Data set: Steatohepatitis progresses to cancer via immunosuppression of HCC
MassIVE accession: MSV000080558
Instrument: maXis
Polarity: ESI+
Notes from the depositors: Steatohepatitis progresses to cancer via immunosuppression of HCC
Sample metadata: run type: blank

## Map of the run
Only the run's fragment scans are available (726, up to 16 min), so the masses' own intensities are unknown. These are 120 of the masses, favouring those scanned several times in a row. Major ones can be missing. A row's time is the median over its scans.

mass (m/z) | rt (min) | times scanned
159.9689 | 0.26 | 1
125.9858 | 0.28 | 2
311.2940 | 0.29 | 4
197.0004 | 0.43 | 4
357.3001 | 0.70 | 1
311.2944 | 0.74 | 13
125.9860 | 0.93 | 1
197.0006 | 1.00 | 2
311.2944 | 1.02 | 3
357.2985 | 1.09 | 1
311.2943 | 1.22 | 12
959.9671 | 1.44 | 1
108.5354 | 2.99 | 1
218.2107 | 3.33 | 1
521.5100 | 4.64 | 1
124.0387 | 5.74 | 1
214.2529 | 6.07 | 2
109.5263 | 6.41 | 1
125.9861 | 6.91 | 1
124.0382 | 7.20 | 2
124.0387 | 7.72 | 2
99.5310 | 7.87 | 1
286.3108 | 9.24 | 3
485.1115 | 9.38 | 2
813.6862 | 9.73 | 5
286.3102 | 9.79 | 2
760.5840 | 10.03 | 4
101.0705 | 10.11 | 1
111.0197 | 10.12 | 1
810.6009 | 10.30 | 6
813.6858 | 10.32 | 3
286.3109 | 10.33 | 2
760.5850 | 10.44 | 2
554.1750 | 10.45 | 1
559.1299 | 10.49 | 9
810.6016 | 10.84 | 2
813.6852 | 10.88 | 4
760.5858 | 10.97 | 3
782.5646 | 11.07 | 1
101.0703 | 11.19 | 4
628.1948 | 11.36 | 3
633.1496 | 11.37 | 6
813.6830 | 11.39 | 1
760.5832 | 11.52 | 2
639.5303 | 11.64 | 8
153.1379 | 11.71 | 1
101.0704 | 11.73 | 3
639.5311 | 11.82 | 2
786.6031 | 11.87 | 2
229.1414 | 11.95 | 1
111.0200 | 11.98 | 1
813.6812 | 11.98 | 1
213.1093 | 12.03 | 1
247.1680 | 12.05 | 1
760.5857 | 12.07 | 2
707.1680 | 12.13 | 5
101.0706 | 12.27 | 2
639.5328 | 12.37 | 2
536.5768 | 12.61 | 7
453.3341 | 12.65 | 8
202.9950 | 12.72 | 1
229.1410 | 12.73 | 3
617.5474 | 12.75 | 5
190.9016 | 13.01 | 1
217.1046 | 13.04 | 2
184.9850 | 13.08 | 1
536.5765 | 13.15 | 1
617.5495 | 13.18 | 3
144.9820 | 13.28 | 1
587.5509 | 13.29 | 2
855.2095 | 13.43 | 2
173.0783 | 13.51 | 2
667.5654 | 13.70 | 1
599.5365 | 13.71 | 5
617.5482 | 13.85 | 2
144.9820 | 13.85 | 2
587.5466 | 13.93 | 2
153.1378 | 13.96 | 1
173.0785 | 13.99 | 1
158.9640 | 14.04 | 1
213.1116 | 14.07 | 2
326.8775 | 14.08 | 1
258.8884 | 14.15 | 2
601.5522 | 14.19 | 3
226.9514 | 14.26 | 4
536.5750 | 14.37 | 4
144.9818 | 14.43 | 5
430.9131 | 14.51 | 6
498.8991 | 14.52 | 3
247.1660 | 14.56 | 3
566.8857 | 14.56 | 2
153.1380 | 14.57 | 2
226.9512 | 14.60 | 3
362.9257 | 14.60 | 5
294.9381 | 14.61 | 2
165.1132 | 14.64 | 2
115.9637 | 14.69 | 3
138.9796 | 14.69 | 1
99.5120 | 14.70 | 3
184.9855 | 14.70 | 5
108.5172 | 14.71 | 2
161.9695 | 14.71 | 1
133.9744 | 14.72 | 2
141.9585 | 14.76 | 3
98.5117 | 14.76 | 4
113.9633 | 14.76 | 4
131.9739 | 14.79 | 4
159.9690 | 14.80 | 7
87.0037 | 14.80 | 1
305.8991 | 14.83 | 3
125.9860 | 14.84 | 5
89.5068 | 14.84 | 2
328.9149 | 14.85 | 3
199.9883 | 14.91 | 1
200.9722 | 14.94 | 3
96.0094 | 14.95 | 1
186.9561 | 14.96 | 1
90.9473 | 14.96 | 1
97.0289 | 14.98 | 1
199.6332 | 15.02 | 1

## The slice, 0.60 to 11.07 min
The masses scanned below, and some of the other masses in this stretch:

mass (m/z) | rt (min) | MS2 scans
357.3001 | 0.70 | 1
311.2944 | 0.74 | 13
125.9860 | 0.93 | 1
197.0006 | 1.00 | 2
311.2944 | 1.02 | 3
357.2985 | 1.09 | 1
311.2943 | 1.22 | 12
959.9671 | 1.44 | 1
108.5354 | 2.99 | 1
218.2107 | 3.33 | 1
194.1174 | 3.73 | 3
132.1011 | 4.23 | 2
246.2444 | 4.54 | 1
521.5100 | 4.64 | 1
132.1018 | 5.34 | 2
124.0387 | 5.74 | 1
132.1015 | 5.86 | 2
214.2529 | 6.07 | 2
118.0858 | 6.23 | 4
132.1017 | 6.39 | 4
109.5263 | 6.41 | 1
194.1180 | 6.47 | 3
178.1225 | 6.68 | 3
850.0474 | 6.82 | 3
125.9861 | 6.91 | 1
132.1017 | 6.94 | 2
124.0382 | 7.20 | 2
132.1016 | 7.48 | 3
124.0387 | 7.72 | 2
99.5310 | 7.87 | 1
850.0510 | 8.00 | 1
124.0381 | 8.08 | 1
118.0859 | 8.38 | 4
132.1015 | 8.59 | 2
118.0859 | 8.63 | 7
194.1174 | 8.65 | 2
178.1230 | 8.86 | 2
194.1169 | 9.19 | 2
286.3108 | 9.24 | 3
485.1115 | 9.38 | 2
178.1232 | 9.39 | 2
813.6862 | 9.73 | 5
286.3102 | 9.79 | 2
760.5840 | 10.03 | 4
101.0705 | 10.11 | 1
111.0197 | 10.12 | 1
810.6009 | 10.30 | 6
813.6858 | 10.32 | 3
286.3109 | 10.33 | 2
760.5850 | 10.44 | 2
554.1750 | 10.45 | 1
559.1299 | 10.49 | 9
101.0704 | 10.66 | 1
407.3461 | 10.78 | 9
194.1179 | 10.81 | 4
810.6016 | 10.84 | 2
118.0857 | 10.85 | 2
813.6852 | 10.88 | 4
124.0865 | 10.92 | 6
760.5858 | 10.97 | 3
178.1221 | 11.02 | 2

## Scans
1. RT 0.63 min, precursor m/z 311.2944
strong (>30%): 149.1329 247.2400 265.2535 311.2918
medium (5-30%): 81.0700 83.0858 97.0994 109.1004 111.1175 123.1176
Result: C20H38O2, [M+H]+: FA 18:1 ethyl ester or an isomer (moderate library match).
Assigned peaks:
  m/z 311.2918 precursor
  m/z 265.2535 C18H33O+
  m/z 247.2400 C18H31+
  m/z 149.1329 C11H17+
  m/z 123.1176 C9H15+
  m/z 111.1175 C8H15+
  m/z 109.1004 C8H13+
  m/z 97.0994 C7H13+
  m/z 83.0858 C6H11+
  m/z 81.0700 C6H9+

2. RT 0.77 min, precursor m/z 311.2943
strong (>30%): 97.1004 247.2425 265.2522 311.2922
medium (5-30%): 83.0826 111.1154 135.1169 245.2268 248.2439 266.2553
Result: Likely formula C20H38O2 ([M+H]+, ion C20H39O2+).
Assigned peaks:
  m/z 265.2522 C18H33O+
  m/z 247.2425 C18H31+
  m/z 245.2268 C18H29+
  m/z 135.1169 C10H15+
  m/z 111.1154 C8H15+
  m/z 97.1004 C7H13+

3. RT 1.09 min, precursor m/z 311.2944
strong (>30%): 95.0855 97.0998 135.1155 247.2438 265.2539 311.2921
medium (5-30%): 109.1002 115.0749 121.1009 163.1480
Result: Level 3: C20H38O2 | [M+H]+ | FA 18:1 ethyl ester or isomer.
Assigned peaks:
  m/z 311.2921 precursor
  m/z 265.2539 C18H33O+
  m/z 247.2438 C18H31+
  m/z 163.1480 C12H19+
  m/z 135.1155 C10H15+
  m/z 121.1009 C9H13+
  m/z 109.1002 C8H13+
  m/z 97.0998 C7H13+
  m/z 95.0855 C7H11+

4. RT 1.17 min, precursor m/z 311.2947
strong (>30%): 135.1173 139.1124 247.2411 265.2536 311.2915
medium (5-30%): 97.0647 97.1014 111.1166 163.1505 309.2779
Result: [M+H]+ of FA 18:1 ethyl ester, C20H38O2.
Assigned peaks:
  m/z 311.2915 precursor
  m/z 265.2536 C18H33O+
  m/z 247.2411 C18H31+
  m/z 139.1124 C9H15O+
  m/z 135.1173 C10H15+
  m/z 111.1166 C8H15+
  m/z 97.1014 C7H13+
  m/z 97.0647 C6H9O+

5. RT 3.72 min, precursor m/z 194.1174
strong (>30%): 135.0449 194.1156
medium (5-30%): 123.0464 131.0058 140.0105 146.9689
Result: The ion is C11H16NO2+.
Assigned peaks:
  m/z 194.1156 precursor
  m/z 135.0449 C8H7O2+

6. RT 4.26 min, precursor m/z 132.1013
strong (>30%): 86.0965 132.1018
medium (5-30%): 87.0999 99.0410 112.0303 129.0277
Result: Likely formula C6H13NO2 ([M+H]+, ion C6H14NO2+).
Candidates for C6H13NO2 [M+H]+, with the chance of each:
  Leucine, CC(C)CC(N)C(=O)O: 0.26
  Isoleucine, CCC(C)C(N)C(=O)O: 0.04
  not listed: 0.70
Assigned peaks:
  m/z 132.1018 precursor
  m/z 86.0965 C5H12N+

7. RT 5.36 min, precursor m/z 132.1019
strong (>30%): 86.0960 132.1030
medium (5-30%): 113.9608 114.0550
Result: Likely formula C6H13NO2 ([M+H]+, ion C6H14NO2+).
Candidates for C6H13NO2 [M+H]+, with the chance of each:
  Leucine, CC(C)CC(N)C(=O)O: 0.45
  Isoleucine, CCC(C)C(N)C(=O)O: 0.10
  not listed: 0.45
Assigned peaks:
  m/z 132.1030 precursor
  m/z 86.0960 C5H12N+

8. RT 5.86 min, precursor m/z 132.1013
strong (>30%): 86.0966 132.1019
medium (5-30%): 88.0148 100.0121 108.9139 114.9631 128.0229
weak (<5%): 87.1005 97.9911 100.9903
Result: Likely formula C6H13NO2 ([M+H]+, ion C6H14NO2+). Class: Carboxylic acids and derivatives.
Candidates for C6H13NO2 [M+H]+, with the chance of each:
  Leucine, CC(C)CC(N)C(=O)O: 0.17
  Isoleucine, CCC(C)C(N)C(=O)O: 0.04
  not listed: 0.79
Assigned peaks:
  m/z 132.1019 precursor
  m/z 86.0966 C5H12N+

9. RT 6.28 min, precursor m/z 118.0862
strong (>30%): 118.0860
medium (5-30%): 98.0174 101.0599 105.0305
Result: The ion is C5H12NO2+.

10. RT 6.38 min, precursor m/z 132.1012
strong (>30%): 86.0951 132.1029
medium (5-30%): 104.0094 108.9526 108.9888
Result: Likely formula C6H13NO2 ([M+H]+, ion C6H14NO2+).
Candidates for C6H13NO2 [M+H]+, with the chance of each:
  Isoleucine, CCC(C)C(N)C(=O)O: 0.26
  Leucine, CC(C)CC(N)C(=O)O: 0.05
  not listed: 0.69
Assigned peaks:
  m/z 132.1029 precursor
  m/z 86.0951 C5H12N+

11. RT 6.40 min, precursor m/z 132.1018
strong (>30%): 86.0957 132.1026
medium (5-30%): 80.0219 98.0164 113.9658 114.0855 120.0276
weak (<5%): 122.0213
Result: Likely formula C6H13NO2 ([M+H]+, ion C6H14NO2+).
Candidates for C6H13NO2 [M+H]+, with the chance of each:
  Leucine, CC(C)CC(N)C(=O)O: 0.49
  Isoleucine, CCC(C)C(N)C(=O)O: 0.07
  not listed: 0.44
Assigned peaks:
  m/z 132.1026 precursor
  m/z 86.0957 C5H12N+

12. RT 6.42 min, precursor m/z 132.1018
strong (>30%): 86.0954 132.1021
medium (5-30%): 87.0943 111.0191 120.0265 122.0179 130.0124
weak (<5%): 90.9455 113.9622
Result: Likely formula C6H13NO2 ([M+H]+, ion C6H14NO2+).
Candidates for C6H13NO2 [M+H]+, with the chance of each:
  Leucine, CC(C)CC(N)C(=O)O: 0.49
  Isoleucine, CCC(C)C(N)C(=O)O: 0.07
  not listed: 0.44
Assigned peaks:
  m/z 132.1021 precursor
  m/z 86.0954 C5H12N+

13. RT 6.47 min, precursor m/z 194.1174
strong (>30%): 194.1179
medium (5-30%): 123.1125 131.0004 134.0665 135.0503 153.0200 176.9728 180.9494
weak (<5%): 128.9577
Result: Ion formula probably C11H16NO2+.

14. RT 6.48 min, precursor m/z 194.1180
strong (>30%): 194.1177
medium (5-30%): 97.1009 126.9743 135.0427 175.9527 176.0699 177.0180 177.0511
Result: Ion formula probably C11H16NO2+.

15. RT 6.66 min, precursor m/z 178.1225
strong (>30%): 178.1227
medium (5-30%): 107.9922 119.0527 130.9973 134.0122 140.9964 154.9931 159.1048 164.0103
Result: Ion formula probably C11H16NO+. A better scan would help confirm this.

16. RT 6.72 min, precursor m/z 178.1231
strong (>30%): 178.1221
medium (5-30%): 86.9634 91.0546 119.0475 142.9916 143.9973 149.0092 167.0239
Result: Ion formula probably C11H16NO+.

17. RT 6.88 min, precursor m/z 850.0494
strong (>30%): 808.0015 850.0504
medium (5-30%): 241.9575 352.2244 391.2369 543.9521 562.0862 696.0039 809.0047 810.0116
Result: Losses from the precursor: C3H6 to 808.0015.

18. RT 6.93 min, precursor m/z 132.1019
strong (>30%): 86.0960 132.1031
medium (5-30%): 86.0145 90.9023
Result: Likely formula C6H13NO2 ([M+H]+, ion C6H14NO2+).
Candidates for C6H13NO2 [M+H]+, with the chance of each:
  Isoleucine, CCC(C)C(N)C(=O)O: 0.26
  Leucine, CC(C)CC(N)C(=O)O: 0.05
  not listed: 0.69
Assigned peaks:
  m/z 132.1031 precursor
  m/z 86.0960 C5H12N+

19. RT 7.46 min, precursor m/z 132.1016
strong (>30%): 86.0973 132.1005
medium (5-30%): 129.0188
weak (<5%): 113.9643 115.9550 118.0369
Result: Likely formula C6H13NO2 ([M+H]+, ion C6H14NO2+). Class: Carboxylic acids and derivatives.
Candidates for C6H13NO2 [M+H]+, with the chance of each:
  Isoleucine, CCC(C)C(N)C(=O)O: 0.26
  Leucine, CC(C)CC(N)C(=O)O: 0.05
  not listed: 0.69
Assigned peaks:
  m/z 132.1005 precursor
  m/z 86.0973 C5H12N+

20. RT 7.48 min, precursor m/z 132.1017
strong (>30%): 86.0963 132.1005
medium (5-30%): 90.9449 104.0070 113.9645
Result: Likely formula C6H13NO2 ([M+H]+, ion C6H14NO2+).
Candidates for C6H13NO2 [M+H]+, with the chance of each:
  Isoleucine, CCC(C)C(N)C(=O)O: 0.26
  Leucine, CC(C)CC(N)C(=O)O: 0.05
  not listed: 0.69
Assigned peaks:
  m/z 132.1005 precursor
  m/z 86.0963 C5H12N+

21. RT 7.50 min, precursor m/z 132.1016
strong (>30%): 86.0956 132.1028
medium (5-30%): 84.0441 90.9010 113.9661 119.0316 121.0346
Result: Likely formula C6H13NO2 ([M+H]+, ion C6H14NO2+).
Candidates for C6H13NO2 [M+H]+, with the chance of each:
  Isoleucine, CCC(C)C(N)C(=O)O: 0.13
  Leucine, CC(C)CC(N)C(=O)O: 0.05
  not listed: 0.82
Assigned peaks:
  m/z 132.1028 precursor
  m/z 86.0956 C5H12N+
  m/z 84.0441 C4H6NO+

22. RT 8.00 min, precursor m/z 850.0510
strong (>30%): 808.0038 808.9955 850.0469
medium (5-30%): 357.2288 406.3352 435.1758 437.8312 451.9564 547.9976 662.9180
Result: Losses from the precursor: C3H6 to 808.0038.

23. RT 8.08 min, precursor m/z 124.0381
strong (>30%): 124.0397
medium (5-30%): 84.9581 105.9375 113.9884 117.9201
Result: Ion formula probably C6H6NO2+. A better scan would help confirm this.

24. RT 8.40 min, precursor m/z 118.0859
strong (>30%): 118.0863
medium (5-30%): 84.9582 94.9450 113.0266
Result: Ion formula probably C5H12NO2+. A better scan would help confirm this.

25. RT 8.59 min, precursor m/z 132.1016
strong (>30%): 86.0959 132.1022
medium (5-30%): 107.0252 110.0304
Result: Likely formula C6H13NO2 ([M+H]+, ion C6H14NO2+).
Candidates for C6H13NO2 [M+H]+, with the chance of each:
  Isoleucine, CCC(C)C(N)C(=O)O: 0.26
  Leucine, CC(C)CC(N)C(=O)O: 0.05
  not listed: 0.69
Assigned peaks:
  m/z 132.1022 precursor
  m/z 86.0959 C5H12N+

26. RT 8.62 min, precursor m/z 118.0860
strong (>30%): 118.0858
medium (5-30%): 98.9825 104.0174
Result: Ion formula probably C5H12NO2+. A better scan would help confirm this.

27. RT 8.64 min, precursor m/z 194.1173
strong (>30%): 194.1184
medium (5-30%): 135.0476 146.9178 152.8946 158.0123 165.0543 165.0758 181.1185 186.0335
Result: The ion is C11H16NO2+. A better scan would help confirm this.

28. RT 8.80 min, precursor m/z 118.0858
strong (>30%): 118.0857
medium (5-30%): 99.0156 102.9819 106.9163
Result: The ion is C5H12NO2+. A better scan would help confirm this.

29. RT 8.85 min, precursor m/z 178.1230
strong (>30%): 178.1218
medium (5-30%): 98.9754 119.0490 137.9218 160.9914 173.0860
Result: Ion formula probably C11H16NO+.

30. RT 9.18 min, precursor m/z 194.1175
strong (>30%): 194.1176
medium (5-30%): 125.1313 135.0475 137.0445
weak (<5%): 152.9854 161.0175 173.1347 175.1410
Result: The ion is C11H16NO2+. A better scan would help confirm this.

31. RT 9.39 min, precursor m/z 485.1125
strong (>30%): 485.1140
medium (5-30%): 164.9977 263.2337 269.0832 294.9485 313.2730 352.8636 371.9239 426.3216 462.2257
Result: Ion formula probably C23H21F3N2NaO3S+. This ion alone may not settle the call.

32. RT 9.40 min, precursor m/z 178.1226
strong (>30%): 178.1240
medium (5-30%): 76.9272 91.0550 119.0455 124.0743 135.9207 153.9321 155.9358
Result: Ion formula probably C11H16NO+. A better scan would help confirm this.

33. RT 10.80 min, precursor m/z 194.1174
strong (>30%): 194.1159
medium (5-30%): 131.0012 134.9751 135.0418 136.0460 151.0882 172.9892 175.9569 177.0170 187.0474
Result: The ion is C11H16NO2+. A better scan would help confirm this.

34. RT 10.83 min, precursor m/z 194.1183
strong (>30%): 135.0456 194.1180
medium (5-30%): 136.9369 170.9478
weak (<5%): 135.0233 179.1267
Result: Ion formula probably C11H16NO2+.
Assigned peaks:
  m/z 194.1180 precursor
  m/z 135.0456 C8H7O2+

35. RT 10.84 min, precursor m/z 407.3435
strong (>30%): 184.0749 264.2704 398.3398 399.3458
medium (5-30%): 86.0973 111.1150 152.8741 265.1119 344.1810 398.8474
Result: Fragments with one fitting formula: 86.0973 C5H12N+.

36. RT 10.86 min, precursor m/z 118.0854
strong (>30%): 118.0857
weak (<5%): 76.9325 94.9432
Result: The ion is C5H12NO2+. A better scan would help confirm this.

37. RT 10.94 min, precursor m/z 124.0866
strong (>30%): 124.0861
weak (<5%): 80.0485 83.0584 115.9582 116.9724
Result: Ion formula probably C6H10N3+.

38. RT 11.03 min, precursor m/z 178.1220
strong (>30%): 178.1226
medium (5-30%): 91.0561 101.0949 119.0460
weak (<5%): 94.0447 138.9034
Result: Ion formula probably C11H16NO+.

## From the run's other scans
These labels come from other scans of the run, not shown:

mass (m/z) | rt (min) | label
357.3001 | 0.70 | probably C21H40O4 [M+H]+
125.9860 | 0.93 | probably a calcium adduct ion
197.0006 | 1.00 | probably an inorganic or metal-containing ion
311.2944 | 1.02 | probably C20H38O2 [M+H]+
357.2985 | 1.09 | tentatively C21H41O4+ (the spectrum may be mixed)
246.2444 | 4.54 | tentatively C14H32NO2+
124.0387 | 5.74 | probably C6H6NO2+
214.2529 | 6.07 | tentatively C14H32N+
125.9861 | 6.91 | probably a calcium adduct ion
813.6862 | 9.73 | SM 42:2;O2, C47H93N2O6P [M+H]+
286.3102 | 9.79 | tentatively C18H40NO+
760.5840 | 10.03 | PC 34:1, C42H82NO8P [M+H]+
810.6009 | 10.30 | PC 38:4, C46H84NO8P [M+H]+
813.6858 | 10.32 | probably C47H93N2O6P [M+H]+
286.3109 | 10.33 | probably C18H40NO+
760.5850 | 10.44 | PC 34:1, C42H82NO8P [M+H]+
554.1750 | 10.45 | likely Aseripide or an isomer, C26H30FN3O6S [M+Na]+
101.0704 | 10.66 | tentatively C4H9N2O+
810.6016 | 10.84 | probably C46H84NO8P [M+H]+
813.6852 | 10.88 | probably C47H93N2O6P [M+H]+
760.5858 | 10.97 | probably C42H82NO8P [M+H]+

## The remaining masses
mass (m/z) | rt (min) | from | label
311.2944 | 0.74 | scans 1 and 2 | tentatively FA 18:1 ethyl ester or an isomer, C20H38O2 [M+H]+
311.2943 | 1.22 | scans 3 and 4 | FA 18:1 ethyl ester, C20H38O2 [M+H]+
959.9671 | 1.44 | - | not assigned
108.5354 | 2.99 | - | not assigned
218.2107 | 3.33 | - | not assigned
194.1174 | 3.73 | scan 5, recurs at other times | C11H16NO2+ (perhaps background, or a peak's tail)
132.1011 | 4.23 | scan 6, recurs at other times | probably C6H13NO2 [M+H]+ (perhaps background, or a peak's tail)
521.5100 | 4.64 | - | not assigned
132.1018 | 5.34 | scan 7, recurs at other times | probably C6H13NO2 [M+H]+ (perhaps background, or a peak's tail)
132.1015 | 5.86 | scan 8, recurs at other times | probably C6H13NO2 [M+H]+ (perhaps background, or a peak's tail)
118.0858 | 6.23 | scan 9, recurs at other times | probably C5H12NO2+ (perhaps background, or a peak's tail)
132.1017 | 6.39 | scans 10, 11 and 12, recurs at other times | probably C6H13NO2 [M+H]+ (perhaps background, or a peak's tail)
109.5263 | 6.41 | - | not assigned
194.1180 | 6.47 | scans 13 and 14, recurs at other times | tentatively C11H16NO2+ (perhaps background, or a peak's tail)
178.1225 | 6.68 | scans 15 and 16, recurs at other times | tentatively C11H16NO+ (perhaps background, or a peak's tail)
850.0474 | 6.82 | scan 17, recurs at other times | not assigned (perhaps background, or a peak's tail)
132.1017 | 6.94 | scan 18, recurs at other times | probably C6H13NO2 [M+H]+ (perhaps background, or a peak's tail)
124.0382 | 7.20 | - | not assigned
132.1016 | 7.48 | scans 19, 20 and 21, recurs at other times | probably C6H13NO2 [M+H]+ (perhaps background, or a peak's tail)
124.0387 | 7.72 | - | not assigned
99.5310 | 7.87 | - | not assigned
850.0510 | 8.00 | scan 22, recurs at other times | not assigned (perhaps background, or a peak's tail)
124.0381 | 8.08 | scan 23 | tentatively C6H6NO2+
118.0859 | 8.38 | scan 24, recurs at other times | tentatively C5H12NO2+ (perhaps background, or a peak's tail)
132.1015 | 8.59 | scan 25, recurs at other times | probably C6H13NO2 [M+H]+ (perhaps background, or a peak's tail)
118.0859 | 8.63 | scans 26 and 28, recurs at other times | tentatively C5H12NO2+ (perhaps background, or a peak's tail)
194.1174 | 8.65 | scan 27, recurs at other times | probably C11H16NO2+ (perhaps background, or a peak's tail)
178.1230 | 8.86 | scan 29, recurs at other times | tentatively C11H16NO+ (perhaps background, or a peak's tail)
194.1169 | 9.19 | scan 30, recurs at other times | probably C11H16NO2+ (perhaps background, or a peak's tail)
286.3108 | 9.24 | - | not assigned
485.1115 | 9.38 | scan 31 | tentatively C23H21F3N2NaO3S+
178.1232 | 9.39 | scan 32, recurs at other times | tentatively C11H16NO+ (perhaps background, or a peak's tail)
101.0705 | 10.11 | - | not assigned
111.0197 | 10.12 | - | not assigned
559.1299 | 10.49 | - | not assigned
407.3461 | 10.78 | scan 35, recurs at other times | not assigned (perhaps background, or a peak's tail)
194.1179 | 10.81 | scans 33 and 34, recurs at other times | probably C11H16NO2+ (perhaps background, or a peak's tail)
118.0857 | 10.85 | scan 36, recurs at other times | probably C5H12NO2+ (perhaps background, or a peak's tail)
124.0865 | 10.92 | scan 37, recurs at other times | tentatively C6H10N3+ (perhaps background, or a peak's tail)
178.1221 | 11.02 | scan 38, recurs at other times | tentatively C11H16NO+ (perhaps background, or a peak's tail)